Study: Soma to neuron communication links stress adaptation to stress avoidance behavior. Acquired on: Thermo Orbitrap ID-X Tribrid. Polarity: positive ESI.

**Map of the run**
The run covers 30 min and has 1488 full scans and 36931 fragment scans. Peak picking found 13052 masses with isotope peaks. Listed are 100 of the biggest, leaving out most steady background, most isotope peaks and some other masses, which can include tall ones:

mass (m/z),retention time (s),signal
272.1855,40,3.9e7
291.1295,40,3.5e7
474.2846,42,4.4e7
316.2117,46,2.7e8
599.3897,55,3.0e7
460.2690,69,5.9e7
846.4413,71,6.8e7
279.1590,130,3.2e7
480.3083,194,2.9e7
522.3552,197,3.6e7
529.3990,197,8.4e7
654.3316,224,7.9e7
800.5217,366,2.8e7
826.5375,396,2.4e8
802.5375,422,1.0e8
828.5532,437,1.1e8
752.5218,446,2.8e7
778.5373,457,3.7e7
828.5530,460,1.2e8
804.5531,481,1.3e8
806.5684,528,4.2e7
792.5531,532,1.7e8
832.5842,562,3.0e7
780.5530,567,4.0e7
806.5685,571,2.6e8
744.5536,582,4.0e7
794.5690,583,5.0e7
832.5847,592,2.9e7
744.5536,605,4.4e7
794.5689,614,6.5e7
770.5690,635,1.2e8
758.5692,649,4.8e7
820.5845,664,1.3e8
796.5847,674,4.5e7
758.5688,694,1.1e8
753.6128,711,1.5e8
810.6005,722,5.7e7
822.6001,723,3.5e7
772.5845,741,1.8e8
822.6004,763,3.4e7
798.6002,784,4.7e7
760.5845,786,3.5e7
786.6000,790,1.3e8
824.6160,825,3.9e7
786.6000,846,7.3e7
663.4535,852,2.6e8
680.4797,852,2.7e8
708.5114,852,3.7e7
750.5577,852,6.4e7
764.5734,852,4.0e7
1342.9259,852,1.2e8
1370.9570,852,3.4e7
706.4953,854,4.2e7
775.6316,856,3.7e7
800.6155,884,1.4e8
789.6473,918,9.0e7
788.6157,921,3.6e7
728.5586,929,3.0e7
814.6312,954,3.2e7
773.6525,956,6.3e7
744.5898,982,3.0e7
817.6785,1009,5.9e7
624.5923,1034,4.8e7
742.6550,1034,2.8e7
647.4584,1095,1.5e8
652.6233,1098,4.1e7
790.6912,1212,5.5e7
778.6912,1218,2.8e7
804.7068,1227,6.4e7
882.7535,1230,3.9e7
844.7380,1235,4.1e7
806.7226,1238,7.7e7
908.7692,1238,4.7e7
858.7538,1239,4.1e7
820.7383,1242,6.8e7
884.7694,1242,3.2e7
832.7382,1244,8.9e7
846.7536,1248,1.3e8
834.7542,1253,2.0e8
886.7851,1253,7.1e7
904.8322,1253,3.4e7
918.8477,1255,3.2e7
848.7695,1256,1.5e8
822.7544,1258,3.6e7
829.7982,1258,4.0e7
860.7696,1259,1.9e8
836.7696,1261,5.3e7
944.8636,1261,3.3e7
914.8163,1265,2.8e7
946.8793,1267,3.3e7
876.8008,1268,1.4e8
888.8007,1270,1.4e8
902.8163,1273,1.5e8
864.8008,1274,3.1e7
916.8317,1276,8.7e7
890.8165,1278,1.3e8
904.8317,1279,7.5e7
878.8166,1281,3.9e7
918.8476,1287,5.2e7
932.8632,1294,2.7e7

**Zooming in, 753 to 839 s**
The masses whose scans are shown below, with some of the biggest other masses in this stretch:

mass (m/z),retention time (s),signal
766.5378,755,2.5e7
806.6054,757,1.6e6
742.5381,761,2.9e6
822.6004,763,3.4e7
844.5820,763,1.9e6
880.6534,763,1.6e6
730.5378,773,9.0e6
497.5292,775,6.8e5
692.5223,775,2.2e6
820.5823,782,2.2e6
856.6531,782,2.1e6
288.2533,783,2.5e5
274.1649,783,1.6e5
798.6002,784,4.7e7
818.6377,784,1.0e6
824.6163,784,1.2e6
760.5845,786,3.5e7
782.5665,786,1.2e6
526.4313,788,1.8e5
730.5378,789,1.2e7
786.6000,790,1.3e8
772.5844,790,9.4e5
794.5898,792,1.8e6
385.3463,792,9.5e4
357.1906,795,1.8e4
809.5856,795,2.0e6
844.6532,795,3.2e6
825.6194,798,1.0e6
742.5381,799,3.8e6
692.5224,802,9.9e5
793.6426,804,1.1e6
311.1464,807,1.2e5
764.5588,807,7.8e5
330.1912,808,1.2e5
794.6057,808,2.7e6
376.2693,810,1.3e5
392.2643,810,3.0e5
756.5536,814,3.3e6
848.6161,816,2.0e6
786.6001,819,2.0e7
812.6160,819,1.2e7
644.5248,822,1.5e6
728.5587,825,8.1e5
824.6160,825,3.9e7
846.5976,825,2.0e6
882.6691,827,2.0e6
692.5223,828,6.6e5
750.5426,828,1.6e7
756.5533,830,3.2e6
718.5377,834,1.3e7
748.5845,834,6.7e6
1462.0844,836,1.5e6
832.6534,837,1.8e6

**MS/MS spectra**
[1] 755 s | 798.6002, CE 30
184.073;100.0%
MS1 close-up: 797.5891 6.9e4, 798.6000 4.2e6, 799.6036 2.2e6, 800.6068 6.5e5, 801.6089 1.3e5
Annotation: Ion formula probably C45H85NO8P+.
Peak assignments: 184.073 C5H15NO4P+

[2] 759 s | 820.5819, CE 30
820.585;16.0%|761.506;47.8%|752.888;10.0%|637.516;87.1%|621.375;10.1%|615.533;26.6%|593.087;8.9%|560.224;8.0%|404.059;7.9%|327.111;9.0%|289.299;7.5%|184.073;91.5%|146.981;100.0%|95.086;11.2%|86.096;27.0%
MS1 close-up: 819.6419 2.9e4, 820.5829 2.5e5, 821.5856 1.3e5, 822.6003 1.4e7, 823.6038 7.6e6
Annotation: The ion is C45H84NNaO8P+. Class: Glycerophospholipids. This ion alone may not settle the call.
Peak assignments: 820.585 C45H84NNaO8P+ (precursor); 761.506 C42H75NaO8P+ (loss of C3H9N); 621.375 C32H57NNaO7P+•; 146.981 C2H5NaO4P+; 95.086 C7H11+; 86.096 C5H12N+

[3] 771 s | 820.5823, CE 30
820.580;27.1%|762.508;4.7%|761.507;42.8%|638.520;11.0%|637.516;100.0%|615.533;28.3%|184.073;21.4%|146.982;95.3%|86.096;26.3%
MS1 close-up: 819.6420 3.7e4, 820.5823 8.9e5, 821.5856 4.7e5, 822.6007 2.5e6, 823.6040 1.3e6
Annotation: Ion formula probably C45H84NNaO8P+.
Peak assignments: 820.580 C45H84NNaO8P+ (precursor); 761.507 C42H75NaO8P+ (loss of C3H9N); 615.533 C40H71O4+; 146.982 C2H5NaO4P+; 86.096 C5H12N+

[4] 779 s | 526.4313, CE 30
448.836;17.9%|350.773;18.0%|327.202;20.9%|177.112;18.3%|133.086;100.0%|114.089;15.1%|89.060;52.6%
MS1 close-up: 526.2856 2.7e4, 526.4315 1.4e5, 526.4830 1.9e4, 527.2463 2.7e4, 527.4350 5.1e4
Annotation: Likely formula C27H56O8 ([M+NH4]+, ion C27H60NO8+). Class: Organooxygen compounds.
Peak assignments: 327.202 C14H31O8+
Candidates for C27H56O8 [M+NH4]+, with the chance of each: CCCCCCCCCCCCCOCCOCCOCCOCCOCCOCCOCCO (19%); CCCCCCCCCCCC(C)OCCOCCOCCOCCOCCOCCOCCO (in silico) (10%); something else (71%)

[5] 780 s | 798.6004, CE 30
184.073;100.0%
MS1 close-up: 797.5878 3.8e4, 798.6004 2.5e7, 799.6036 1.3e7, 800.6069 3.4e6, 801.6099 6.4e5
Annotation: Ion formula probably C45H85NO8P+.
Peak assignments: 184.073 C5H15NO4P+

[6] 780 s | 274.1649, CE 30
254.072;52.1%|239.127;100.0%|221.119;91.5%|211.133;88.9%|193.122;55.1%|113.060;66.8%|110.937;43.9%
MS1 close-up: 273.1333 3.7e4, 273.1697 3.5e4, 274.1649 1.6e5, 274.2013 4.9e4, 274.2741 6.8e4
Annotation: Likely formula C13H20O5 ([M+NH4]+, ion C13H24NO5+).
Peak assignments: 239.127 C13H19O4+ (loss of H2O + NH3); 211.133 C12H19O3+ (loss of CH5NO2); 193.122 C12H17O2+; 113.060 C6H9O2+

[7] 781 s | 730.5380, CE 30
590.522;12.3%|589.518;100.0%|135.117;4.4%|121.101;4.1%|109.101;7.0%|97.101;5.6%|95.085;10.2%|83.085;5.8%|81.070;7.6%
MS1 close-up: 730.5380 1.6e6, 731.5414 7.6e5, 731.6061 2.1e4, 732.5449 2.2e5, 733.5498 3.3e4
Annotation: Level 3: PE 35:2 | C40H76NO8P | [M+H]+.
Peak assignments: 589.518 C38H69O4+; 135.117 C10H15+; 121.101 C9H13+; 109.101 C8H13+; 97.101 C7H13+; 95.085 C7H11+; 83.085 C6H11+; 81.070 C6H9+

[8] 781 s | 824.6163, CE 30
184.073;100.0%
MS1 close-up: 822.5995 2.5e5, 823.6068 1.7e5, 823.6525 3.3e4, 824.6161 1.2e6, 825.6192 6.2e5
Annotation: Likely formula C47H86NO8P ([M+H]+, ion C47H87NO8P+). Class: Glycerophospholipids.
Peak assignments: 184.073 C5H15NO4P+

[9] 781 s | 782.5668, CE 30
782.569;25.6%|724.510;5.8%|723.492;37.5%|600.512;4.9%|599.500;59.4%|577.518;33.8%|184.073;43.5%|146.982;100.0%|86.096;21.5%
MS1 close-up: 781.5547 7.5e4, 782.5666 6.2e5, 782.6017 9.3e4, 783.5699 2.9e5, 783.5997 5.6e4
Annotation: Lipid PC 34:1 (C42H82NO8P, [M+Na]+); chains and positions are not fixed.
Peak assignments: 782.569 C42H82NNaO8P+ (precursor); 723.492 C39H73NaO8P+ (loss of C3H9N); 599.500 C37H68NaO4+; 577.518 C37H69O4+; 146.982 C2H5NaO4P+; 86.096 C5H12N+

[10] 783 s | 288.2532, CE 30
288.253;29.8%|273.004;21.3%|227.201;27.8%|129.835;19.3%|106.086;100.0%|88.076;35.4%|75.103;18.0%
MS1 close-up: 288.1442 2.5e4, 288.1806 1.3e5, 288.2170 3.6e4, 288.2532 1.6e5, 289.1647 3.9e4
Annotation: Lauryl diethanolamide, CCCCCCCCCCCC(=O)N(CCO)CCO or a close isomer (C16H33NO3, [M+H]+). Class: Fatty Acyls.
Peak assignments: 288.253 C16H34NO3+ (precursor); 227.201 C14H27O2+ (loss of C2H7NO); 106.086 C4H12NO2+; 88.076 C4H10NO+
Candidates for C16H33NO3 [M+H]+, with the chance of each: Lauryl diethanolamide, CCCCCCCCCCCC(=O)N(CCO)CCO (15%); something else (85%)

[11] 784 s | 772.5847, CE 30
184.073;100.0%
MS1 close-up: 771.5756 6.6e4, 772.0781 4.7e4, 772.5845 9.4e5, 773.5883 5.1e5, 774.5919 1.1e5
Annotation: Likely formula C43H82NO8P ([M+H]+, ion C43H83NO8P+). Class: Glycerophospholipids.
Peak assignments: 184.073 C5H15NO4P+

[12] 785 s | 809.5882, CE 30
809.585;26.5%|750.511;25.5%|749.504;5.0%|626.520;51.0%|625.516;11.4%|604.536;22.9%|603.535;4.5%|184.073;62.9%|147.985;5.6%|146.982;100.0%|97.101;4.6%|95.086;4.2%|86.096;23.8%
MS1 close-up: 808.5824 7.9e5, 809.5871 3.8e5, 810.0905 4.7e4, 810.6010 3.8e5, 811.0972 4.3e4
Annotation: A weak lead: PC 36:2, C44H84NO8P, [M+Na]+. What was isolated is the M+1 isotope of that ion.

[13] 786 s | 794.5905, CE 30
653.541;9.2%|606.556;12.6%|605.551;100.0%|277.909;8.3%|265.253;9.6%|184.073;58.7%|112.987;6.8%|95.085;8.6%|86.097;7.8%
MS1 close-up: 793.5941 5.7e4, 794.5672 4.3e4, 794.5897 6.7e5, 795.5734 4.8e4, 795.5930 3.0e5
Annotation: phosphatidylglycerol (or its isomer BMP); PG 36:1; C42H81O10P; [M+NH4]+.
Peak assignments: 605.551 C39H73O4+; 265.253 C18H33O+; 112.987 C4HO4+; 95.085 C7H11+

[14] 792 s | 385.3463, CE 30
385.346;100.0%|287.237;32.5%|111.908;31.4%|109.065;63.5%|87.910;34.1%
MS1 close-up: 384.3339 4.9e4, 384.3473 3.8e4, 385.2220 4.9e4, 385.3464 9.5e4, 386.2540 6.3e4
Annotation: Ion formula probably C27H45O+.
Peak assignments: 385.346 C27H45O+ (precursor); 287.237 C20H31O+ (loss of C7H14); 109.065 C7H9O+

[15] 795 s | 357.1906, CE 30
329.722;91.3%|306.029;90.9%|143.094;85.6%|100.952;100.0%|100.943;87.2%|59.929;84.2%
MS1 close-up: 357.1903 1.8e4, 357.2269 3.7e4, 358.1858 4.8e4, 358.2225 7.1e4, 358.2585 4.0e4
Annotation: Ion formula probably C18H29O7+. This ion alone may not settle the call. Some main peaks are unassigned, so the spectrum may be mixed. The spectrum may be mixed.

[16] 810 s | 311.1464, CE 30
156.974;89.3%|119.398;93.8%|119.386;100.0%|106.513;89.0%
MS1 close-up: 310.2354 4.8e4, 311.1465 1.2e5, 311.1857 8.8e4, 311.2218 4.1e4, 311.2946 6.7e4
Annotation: Ion formula probably C14H24NaO6+. This ion alone may not settle the call. Some main peaks are unassigned, so the spectrum may be mixed. The spectrum may be mixed.

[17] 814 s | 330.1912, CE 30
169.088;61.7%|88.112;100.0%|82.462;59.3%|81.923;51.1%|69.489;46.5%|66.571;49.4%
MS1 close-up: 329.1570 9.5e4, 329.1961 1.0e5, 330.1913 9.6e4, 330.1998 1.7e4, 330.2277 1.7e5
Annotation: Ion formula probably C16H28NO6+. This scan alone may not settle the call. Some main peaks are unassigned, so the spectrum may be mixed. The spectrum may be mixed.

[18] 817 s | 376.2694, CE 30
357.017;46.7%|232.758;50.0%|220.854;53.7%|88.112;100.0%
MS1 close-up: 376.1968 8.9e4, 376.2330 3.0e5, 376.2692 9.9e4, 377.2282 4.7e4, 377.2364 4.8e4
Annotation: Ion formula probably C19H38NO6+. This scan alone may not settle the call. Some main peaks are unassigned, so the spectrum may be mixed. The spectrum may be mixed.

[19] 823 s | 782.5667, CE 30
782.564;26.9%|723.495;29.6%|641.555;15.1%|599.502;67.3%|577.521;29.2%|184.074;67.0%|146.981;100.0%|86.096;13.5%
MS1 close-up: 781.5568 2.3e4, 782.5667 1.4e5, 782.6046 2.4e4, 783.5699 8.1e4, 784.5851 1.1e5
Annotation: The ion is C42H82NNaO8P+. Class: Glycerophospholipids.
Peak assignments: 782.564 C42H82NNaO8P+ (precursor); 577.521 C40H67NO+•; 146.981 C2H5NaO4P+; 86.096 C5H12N+

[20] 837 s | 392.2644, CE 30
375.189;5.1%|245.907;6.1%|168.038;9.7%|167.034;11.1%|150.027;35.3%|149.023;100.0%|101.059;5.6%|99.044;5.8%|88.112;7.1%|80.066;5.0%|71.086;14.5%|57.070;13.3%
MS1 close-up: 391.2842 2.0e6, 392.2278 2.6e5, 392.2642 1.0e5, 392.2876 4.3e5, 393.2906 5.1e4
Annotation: Low-mass fragments fit 101.059 C5H9O2+, 99.044 C5H7O2+, 88.112 C5H14N+, 71.086 C5H11+, 57.070 C4H9+. The spectrum may be mixed.

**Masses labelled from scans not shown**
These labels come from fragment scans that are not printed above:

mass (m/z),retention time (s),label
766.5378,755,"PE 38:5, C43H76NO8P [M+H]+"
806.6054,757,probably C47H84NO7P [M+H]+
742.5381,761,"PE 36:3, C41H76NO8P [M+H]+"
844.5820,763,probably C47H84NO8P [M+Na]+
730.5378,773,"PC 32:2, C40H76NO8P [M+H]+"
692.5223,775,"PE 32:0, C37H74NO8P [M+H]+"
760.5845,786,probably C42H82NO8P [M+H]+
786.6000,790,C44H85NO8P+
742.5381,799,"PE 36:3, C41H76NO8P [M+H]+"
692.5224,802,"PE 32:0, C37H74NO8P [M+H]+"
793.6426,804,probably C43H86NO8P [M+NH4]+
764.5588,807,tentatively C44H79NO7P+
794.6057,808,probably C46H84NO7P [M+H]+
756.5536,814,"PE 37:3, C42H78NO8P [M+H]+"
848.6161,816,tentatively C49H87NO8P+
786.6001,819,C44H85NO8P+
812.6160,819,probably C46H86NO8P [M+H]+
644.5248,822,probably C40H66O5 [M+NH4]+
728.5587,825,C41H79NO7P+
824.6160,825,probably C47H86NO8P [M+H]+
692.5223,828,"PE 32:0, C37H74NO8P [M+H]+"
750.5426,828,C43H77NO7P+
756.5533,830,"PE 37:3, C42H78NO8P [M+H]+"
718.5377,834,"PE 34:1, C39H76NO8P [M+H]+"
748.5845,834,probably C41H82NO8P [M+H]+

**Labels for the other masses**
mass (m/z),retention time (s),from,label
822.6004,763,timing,probably [M+H]+ of the molecule that gives 844.5820 (C47H84NO8P)
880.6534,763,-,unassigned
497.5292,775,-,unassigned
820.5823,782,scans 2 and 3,probably C45H84NNaO8P+
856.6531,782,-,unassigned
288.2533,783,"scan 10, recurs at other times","Lauryl diethanolamide or an isomer, C16H33NO3 [M+H]+, usually a lab contaminant (perhaps background, or a peak's tail)"
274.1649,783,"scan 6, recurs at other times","probably C13H20O5 [M+NH4]+ (perhaps background, or a peak's tail)"
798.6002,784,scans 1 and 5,tentatively C45H85NO8P+
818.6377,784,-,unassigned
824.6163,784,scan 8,probably C47H86NO8P [M+H]+
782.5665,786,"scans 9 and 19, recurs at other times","PC 34:1, C42H82NO8P [M+Na]+ (perhaps background, or a peak's tail)"
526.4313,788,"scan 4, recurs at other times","probably C27H56O8 [M+NH4]+ (perhaps background, or a peak's tail)"
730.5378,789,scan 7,"PE 35:2, C40H76NO8P [M+H]+"
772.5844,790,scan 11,probably C43H82NO8P [M+H]+
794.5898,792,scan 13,"PG 36:1 or its isomer BMP, C42H81O10P [M+NH4]+"
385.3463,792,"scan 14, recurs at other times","tentatively C27H45O+ (perhaps background, or a peak's tail)"
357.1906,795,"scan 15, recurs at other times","tentatively C18H29O7+ (the spectrum may be mixed) (perhaps background, or a peak's tail)"
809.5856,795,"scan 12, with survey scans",probably an isotope peak of 808.5821
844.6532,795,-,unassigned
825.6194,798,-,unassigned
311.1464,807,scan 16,tentatively C14H24NaO6+ (the spectrum may be mixed)
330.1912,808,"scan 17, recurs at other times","tentatively C16H28NO6+ (the spectrum may be mixed) (perhaps background, or a peak's tail)"
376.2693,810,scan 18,tentatively C19H38NO6+ (the spectrum may be mixed)
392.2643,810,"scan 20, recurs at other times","unassigned (perhaps background, or a peak's tail)"
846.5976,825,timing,probably [M+Na]+ of the molecule that gives 824.6160 (C47H86NO8P)
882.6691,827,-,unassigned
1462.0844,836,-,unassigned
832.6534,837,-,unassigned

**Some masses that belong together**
- At 763 s, 2 masses probably come from one molecule, C47H84NO8P: 844.5820 [M+Na]+ and 822.6004 [M+H]+.
- At 825 s, 2 masses probably come from one molecule, C47H86NO8P: 824.6160 [M+H]+ and 846.5976 [M+Na]+.